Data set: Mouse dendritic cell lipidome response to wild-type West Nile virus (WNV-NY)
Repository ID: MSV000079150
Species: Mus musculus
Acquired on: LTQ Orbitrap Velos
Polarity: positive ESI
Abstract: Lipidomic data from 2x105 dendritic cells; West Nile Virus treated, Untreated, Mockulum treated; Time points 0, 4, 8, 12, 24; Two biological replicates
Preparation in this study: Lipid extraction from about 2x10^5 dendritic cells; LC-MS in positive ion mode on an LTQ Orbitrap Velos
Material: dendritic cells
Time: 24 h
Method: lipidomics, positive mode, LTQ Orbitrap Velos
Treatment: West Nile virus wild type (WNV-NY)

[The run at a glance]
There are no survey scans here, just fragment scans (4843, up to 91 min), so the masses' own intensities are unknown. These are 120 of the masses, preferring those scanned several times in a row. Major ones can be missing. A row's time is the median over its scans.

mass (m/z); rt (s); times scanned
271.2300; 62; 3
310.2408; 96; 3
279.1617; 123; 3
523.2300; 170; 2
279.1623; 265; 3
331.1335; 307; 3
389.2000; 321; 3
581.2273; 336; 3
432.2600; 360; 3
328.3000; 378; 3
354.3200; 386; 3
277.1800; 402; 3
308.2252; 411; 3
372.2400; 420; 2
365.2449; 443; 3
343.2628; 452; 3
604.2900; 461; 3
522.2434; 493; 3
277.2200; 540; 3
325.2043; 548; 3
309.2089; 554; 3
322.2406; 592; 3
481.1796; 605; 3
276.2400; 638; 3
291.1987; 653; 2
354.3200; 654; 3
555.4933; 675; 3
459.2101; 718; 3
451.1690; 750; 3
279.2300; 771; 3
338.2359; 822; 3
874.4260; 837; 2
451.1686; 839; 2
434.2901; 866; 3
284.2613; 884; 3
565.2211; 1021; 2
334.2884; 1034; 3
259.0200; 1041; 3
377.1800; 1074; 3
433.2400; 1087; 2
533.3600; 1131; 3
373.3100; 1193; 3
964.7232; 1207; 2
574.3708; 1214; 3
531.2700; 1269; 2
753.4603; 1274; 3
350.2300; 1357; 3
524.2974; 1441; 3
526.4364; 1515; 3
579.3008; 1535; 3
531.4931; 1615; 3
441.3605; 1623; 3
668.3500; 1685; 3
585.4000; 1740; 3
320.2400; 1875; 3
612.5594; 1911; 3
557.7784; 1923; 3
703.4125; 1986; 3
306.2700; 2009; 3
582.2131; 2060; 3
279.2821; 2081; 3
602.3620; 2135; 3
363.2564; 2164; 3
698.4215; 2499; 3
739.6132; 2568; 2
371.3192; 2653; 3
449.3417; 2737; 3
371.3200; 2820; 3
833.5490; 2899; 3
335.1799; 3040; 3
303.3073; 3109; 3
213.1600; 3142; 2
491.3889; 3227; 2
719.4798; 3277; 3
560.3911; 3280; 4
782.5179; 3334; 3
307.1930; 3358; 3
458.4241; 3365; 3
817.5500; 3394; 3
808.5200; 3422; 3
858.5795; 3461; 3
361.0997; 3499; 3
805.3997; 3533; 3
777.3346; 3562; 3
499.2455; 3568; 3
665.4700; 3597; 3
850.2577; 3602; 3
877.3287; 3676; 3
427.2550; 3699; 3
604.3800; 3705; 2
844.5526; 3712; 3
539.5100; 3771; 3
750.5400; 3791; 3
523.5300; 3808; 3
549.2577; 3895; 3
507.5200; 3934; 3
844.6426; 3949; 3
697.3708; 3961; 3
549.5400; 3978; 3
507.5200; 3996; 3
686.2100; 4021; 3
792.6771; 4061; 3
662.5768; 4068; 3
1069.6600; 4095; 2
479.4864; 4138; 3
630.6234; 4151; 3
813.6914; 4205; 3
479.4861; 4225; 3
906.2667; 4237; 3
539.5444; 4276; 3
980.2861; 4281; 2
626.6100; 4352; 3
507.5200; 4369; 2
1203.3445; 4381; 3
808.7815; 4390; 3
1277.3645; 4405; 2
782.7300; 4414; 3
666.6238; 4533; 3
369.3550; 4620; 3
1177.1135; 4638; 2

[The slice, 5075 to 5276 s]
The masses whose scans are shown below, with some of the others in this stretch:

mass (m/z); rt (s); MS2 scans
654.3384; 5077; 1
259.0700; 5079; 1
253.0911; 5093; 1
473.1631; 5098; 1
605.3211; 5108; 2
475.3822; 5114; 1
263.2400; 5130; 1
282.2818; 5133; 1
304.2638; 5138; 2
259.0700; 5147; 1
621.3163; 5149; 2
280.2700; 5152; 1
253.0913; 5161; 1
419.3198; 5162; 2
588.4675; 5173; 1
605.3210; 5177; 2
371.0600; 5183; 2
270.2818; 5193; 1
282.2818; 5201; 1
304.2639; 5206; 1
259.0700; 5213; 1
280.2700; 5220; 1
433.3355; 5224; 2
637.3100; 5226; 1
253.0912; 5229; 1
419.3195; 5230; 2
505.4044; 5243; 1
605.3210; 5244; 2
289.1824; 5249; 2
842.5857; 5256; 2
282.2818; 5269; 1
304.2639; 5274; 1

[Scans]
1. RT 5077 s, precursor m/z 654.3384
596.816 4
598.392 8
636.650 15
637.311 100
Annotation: Precursor loses NH3 to 637.311. Candidate ion formulas, none certain: C42H44N3O4+ 0.54; C36H46F2N3O6+ 0.10.

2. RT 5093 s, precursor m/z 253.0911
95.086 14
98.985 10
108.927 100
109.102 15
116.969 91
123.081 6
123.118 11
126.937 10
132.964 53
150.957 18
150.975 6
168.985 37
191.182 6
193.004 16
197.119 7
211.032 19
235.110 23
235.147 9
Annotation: Fragments with one fitting formula: 123.118 C9H15+, 109.102 C8H13+, 95.086 C7H11+.

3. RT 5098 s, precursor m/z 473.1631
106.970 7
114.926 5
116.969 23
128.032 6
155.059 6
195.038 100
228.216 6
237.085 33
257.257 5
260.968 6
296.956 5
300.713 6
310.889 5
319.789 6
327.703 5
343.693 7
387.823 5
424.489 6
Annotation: Best ion formula, uncertain: C23H26ClN4O5+. A better scan would help confirm this. Some main peaks are unassigned, so the spectrum may be mixed.

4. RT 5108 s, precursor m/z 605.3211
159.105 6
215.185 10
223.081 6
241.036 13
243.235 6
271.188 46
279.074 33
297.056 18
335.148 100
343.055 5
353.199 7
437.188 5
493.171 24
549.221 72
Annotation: Ion formula C33H51O6P2+; adduct and structure open. A better scan would help confirm this.

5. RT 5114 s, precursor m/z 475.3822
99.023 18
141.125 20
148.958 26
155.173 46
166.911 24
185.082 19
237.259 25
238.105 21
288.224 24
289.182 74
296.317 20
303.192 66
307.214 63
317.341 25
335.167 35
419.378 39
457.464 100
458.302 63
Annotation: Best ion formula, uncertain: C30H51O4+. Some main peaks are unassigned, so the spectrum may be mixed.

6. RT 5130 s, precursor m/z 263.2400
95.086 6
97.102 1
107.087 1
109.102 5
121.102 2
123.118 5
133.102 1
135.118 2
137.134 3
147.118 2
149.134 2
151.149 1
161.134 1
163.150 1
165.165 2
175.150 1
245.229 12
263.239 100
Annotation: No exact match. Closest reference: Lactobacillic acid, CCCCCCC1CC1CCCCCCCCCC(=O)O ([M+H-H2O]+ 279.2682), shifted by -16.0313 (-CH4). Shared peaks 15, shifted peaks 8. That gives C18H31O+. The link is tentative.
Assigned peaks:
- 95.086 C7H11+
- 97.102 C7H13+
- 107.087 C8H11+
- 109.102 C8H13+
- 121.102 C9H13+
- 123.118 C9H15+
- 133.102 C10H13+
- 135.118 C10H15+
- 137.134 C10H17+
- 147.118 C11H15+
- 149.134 C11H17+
- 151.149 C11H19+
- 161.134 C12H17+
- 163.150 C12H19+
- 165.165 C12H21+ loss of C6H10O
- 175.150 C13H19+ loss of C5H12O
- 245.229 C18H29+ loss of H2O
- 263.239 C18H31O+ precursor

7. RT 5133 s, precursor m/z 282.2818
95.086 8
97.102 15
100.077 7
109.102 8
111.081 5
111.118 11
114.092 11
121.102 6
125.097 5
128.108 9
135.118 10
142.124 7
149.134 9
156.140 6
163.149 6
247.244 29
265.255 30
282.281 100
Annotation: Tentatively the lipid FA 18:1 amide (C18H35NO, [M+H]+).
Assigned peaks:
- 95.086 C7H11+
- 97.102 C7H13+
- 100.077 C5H10NO+
- 109.102 C8H13+
- 111.081 C7H11O+
- 111.118 C8H15+
- 114.092 C6H12NO+
- 121.102 C9H13+
- 125.097 C8H13O+
- 128.108 C7H14NO+
- 135.118 C10H15+
- 142.124 C8H16NO+
- 149.134 C11H17+
- 156.140 C9H18NO+
- 247.244 C18H31+ loss of H2O + NH3
- 265.255 C18H33O+ loss of NH3
- 282.281 C18H36NO+ precursor

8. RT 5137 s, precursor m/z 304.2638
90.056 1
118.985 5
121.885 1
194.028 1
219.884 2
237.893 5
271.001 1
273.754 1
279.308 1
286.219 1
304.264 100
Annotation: Ion formula C18H35NNaO+; adduct and structure open. This ion alone may not settle the call.

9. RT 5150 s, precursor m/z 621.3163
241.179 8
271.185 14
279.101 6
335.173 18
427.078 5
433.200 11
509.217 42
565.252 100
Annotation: Likely formula C33H50O7P2 ([M+H]+, ion C33H51O7P2+). Class: Benzene and substituted derivatives. A better scan would help confirm this.
Structure candidates for C33H50O7P2 [M+H]+, most likely first:
- CC(C)(C)c1ccc(OP2OCC3(CO2)COP(=O)(Oc2ccc(C(C)(C)C)cc2C(C)(C)C)OC3)c(C(C)(C)C)c1, p=0.29
- CC(C)(C)c1ccc(OP2(=O)OCC3(CO2)COP(=O)(c2ccc(C(C)(C)C)cc2C(C)(C)C)OC3)c(C(C)(C)C)c1 (in silico), p=0.03
- not listed, p=0.68
Assigned peaks:
- 565.252 C29H43O7P2+ loss of C4H8

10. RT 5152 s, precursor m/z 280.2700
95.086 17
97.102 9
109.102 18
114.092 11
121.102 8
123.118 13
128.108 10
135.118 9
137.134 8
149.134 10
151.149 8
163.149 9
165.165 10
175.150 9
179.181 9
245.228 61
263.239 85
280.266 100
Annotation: Not annotated.

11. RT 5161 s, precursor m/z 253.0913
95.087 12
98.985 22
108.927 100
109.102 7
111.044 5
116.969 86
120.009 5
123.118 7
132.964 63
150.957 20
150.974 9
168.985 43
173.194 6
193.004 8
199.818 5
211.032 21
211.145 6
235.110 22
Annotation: Fragments with one fitting formula: 123.118 C9H15+, 109.102 C8H13+, 95.087 C7H11+.

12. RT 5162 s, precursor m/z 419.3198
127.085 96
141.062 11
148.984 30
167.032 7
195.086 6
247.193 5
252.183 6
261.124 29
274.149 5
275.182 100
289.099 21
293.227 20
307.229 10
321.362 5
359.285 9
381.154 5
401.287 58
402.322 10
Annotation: Best ion formula, uncertain: C26H43O4+. A better scan would help confirm this. Some main peaks are unassigned, so the spectrum may be mixed.

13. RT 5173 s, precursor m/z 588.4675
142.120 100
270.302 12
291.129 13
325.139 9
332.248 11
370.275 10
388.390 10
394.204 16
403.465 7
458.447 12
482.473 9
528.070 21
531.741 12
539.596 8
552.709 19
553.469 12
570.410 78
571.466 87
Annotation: Best ion formula, uncertain: C36H62NO5+.

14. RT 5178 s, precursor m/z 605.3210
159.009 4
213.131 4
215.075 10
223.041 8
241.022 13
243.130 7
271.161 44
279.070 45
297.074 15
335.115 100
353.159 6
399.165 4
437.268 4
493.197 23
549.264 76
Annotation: Ion formula C33H51O6P2+; adduct and structure open. A better scan would help confirm this.

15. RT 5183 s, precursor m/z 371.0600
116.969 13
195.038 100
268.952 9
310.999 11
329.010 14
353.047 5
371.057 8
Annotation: Reads as metal adduct ion.

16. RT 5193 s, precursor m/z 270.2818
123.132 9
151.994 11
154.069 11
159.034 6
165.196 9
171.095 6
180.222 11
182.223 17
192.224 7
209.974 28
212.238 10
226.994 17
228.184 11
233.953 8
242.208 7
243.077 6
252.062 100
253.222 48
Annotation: Best ion formula, uncertain: C17H36NO+. A better scan would help confirm this. Some main peaks are unassigned, so the spectrum may be mixed.

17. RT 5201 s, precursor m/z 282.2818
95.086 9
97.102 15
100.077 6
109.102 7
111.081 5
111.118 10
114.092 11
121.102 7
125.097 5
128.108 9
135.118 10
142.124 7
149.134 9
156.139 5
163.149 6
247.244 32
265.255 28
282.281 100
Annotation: Tentatively the lipid FA 18:1 amide (C18H35NO, [M+H]+).
Assigned peaks:
- 95.086 C7H11+
- 97.102 C7H13+
- 100.077 C5H10NO+
- 109.102 C8H13+
- 111.081 C7H11O+
- 111.118 C8H15+
- 114.092 C6H12NO+
- 121.102 C9H13+
- 125.097 C8H13O+
- 128.108 C7H14NO+
- 135.118 C10H15+
- 142.124 C8H16NO+
- 149.134 C11H17+
- 156.139 C9H18NO+
- 247.244 C18H31+ loss of H2O + NH3
- 265.255 C18H33O+ loss of NH3
- 282.281 C18H36NO+ precursor

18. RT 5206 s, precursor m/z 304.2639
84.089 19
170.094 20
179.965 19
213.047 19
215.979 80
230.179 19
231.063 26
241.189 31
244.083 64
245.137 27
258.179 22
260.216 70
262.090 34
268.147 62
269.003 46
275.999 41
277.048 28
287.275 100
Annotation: Ion formula C18H35NNaO+; adduct and structure open. This ion alone may not settle the call. Some main peaks are unassigned, so the spectrum may be mixed.

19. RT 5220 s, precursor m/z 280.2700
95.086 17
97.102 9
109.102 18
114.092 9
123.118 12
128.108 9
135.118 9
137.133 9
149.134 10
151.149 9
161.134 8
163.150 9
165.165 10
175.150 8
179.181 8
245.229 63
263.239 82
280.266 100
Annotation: Unknown.

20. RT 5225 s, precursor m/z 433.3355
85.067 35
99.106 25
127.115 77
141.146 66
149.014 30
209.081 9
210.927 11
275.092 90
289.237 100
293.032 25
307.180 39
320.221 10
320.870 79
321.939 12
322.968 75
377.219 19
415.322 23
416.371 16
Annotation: Best ion formula, uncertain: C27H45O4+. Some main peaks are unassigned, so the spectrum may be mixed.

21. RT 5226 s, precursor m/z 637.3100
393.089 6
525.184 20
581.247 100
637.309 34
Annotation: Precursor loses C4H8 to 581.247. Candidate ion formulas, none certain: C29H49O15+ 0.15.

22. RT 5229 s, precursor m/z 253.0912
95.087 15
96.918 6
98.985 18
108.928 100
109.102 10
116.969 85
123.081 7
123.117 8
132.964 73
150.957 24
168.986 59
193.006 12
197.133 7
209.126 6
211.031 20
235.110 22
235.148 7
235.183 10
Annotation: Fragments with one fitting formula: 123.117 C9H15+, 123.081 C8H11O+, 109.102 C8H13+, 95.087 C7H11+.

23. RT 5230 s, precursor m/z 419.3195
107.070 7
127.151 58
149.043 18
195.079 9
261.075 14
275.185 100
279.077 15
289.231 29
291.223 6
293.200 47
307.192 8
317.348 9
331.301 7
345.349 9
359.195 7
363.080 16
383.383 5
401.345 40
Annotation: Best ion formula, uncertain: C26H43O4+. Some main peaks are unassigned, so the spectrum may be mixed.

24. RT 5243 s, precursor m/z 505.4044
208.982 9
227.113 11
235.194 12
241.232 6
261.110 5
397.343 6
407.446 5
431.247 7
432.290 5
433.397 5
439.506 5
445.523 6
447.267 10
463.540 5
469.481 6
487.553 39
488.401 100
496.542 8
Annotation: Best ion formula, uncertain: C30H53N2O4+.
Assigned peaks:
- 235.194 C15H25NO+•
- 488.401 C30H52N2O3+•

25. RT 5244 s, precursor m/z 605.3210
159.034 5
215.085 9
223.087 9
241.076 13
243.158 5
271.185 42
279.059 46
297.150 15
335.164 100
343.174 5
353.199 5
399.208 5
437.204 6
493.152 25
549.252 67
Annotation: Ion formula C33H51O6P2+; adduct and structure open. A better scan would help confirm this.

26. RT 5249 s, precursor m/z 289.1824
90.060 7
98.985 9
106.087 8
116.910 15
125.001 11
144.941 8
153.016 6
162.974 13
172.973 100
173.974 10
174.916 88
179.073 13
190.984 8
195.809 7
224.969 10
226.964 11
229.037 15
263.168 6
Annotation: No confident match or formula.

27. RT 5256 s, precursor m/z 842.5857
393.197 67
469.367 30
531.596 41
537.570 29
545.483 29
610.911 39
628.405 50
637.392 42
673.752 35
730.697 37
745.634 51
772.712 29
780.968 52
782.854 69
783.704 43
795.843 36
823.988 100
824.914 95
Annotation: Best ion formula, uncertain: C50H76N5O6+. This ion alone may not settle the call.

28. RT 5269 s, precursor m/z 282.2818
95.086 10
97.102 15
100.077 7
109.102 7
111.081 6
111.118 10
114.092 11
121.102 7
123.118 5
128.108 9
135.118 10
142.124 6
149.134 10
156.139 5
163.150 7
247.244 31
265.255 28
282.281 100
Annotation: Tentatively the lipid FA 18:1 amide (C18H35NO, [M+H]+).
Assigned peaks:
- 95.086 C7H11+
- 97.102 C7H13+
- 100.077 C5H10NO+
- 109.102 C8H13+
- 111.081 C7H11O+
- 111.118 C8H15+
- 114.092 C6H12NO+
- 121.102 C9H13+
- 123.118 C9H15+
- 128.108 C7H14NO+
- 135.118 C10H15+
- 142.124 C8H16NO+
- 149.134 C11H17+
- 156.139 C9H18NO+
- 247.244 C18H31+ loss of H2O + NH3
- 265.255 C18H33O+ loss of NH3
- 282.281 C18H36NO+ precursor

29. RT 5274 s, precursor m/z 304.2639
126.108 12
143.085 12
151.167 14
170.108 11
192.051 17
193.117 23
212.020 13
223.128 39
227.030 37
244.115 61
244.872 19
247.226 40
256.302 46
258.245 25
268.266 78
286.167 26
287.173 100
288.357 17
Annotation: Ion formula C18H35NNaO+; adduct and structure open. This ion alone may not settle the call.

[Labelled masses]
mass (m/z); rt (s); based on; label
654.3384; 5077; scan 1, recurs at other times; unassigned (perhaps background, or a peak's tail)
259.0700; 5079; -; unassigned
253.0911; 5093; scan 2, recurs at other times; unassigned (perhaps background, or a peak's tail)
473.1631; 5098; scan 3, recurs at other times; tentatively C23H26ClN4O5+ (the spectrum may be mixed) (perhaps background, or a peak's tail)
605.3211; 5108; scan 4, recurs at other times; probably C33H51O6P2+ (perhaps background, or a peak's tail)
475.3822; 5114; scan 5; tentatively C30H51O4+ (the spectrum may be mixed)
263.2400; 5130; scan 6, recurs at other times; C18H31O+ (perhaps background, or a peak's tail)
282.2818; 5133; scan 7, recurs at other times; tentatively FA 18:1 amide, C18H35NO [M+H]+, usually a lab contaminant (perhaps background, or a peak's tail)
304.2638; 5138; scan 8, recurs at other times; probably C18H35NNaO+ (perhaps background, or a peak's tail)
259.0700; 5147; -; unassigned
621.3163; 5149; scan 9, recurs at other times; probably C33H50O7P2 [M+H]+ (perhaps background, or a peak's tail)
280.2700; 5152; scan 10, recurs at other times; unassigned (perhaps background, or a peak's tail)
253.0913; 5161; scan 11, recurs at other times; unassigned (perhaps background, or a peak's tail)
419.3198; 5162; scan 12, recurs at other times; tentatively C26H43O4+ (the spectrum may be mixed) (perhaps background, or a peak's tail)
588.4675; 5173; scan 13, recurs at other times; tentatively C36H62NO5+ (perhaps background, or a peak's tail)
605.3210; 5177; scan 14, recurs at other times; probably C33H51O6P2+ (perhaps background, or a peak's tail)
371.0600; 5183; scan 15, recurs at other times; probably a metal adduct ion (perhaps background, or a peak's tail)
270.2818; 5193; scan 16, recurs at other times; tentatively C17H36NO+ (the spectrum may be mixed) (perhaps background, or a peak's tail)
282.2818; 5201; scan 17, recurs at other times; tentatively FA 18:1 amide, C18H35NO [M+H]+, usually a lab contaminant (perhaps background, or a peak's tail)
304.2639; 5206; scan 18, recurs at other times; probably C18H35NNaO+ (the spectrum may be mixed) (perhaps background, or a peak's tail)
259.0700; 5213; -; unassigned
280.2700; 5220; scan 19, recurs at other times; unassigned (perhaps background, or a peak's tail)
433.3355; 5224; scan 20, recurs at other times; tentatively C27H45O4+ (the spectrum may be mixed) (perhaps background, or a peak's tail)
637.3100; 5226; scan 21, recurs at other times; unassigned (perhaps background, or a peak's tail)
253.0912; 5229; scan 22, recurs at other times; unassigned (perhaps background, or a peak's tail)
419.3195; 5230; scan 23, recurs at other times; tentatively C26H43O4+ (the spectrum may be mixed) (perhaps background, or a peak's tail)
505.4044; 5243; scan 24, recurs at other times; tentatively C30H53N2O4+ (perhaps background, or a peak's tail)
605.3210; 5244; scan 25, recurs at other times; probably C33H51O6P2+ (perhaps background, or a peak's tail)
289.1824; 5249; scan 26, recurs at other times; unassigned (perhaps background, or a peak's tail)
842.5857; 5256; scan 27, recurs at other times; tentatively C50H76N5O6+ (perhaps background, or a peak's tail)
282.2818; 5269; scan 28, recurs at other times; tentatively FA 18:1 amide, C18H35NO [M+H]+, usually a lab contaminant (perhaps background, or a peak's tail)
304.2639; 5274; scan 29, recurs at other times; probably C18H35NNaO+ (perhaps background, or a peak's tail)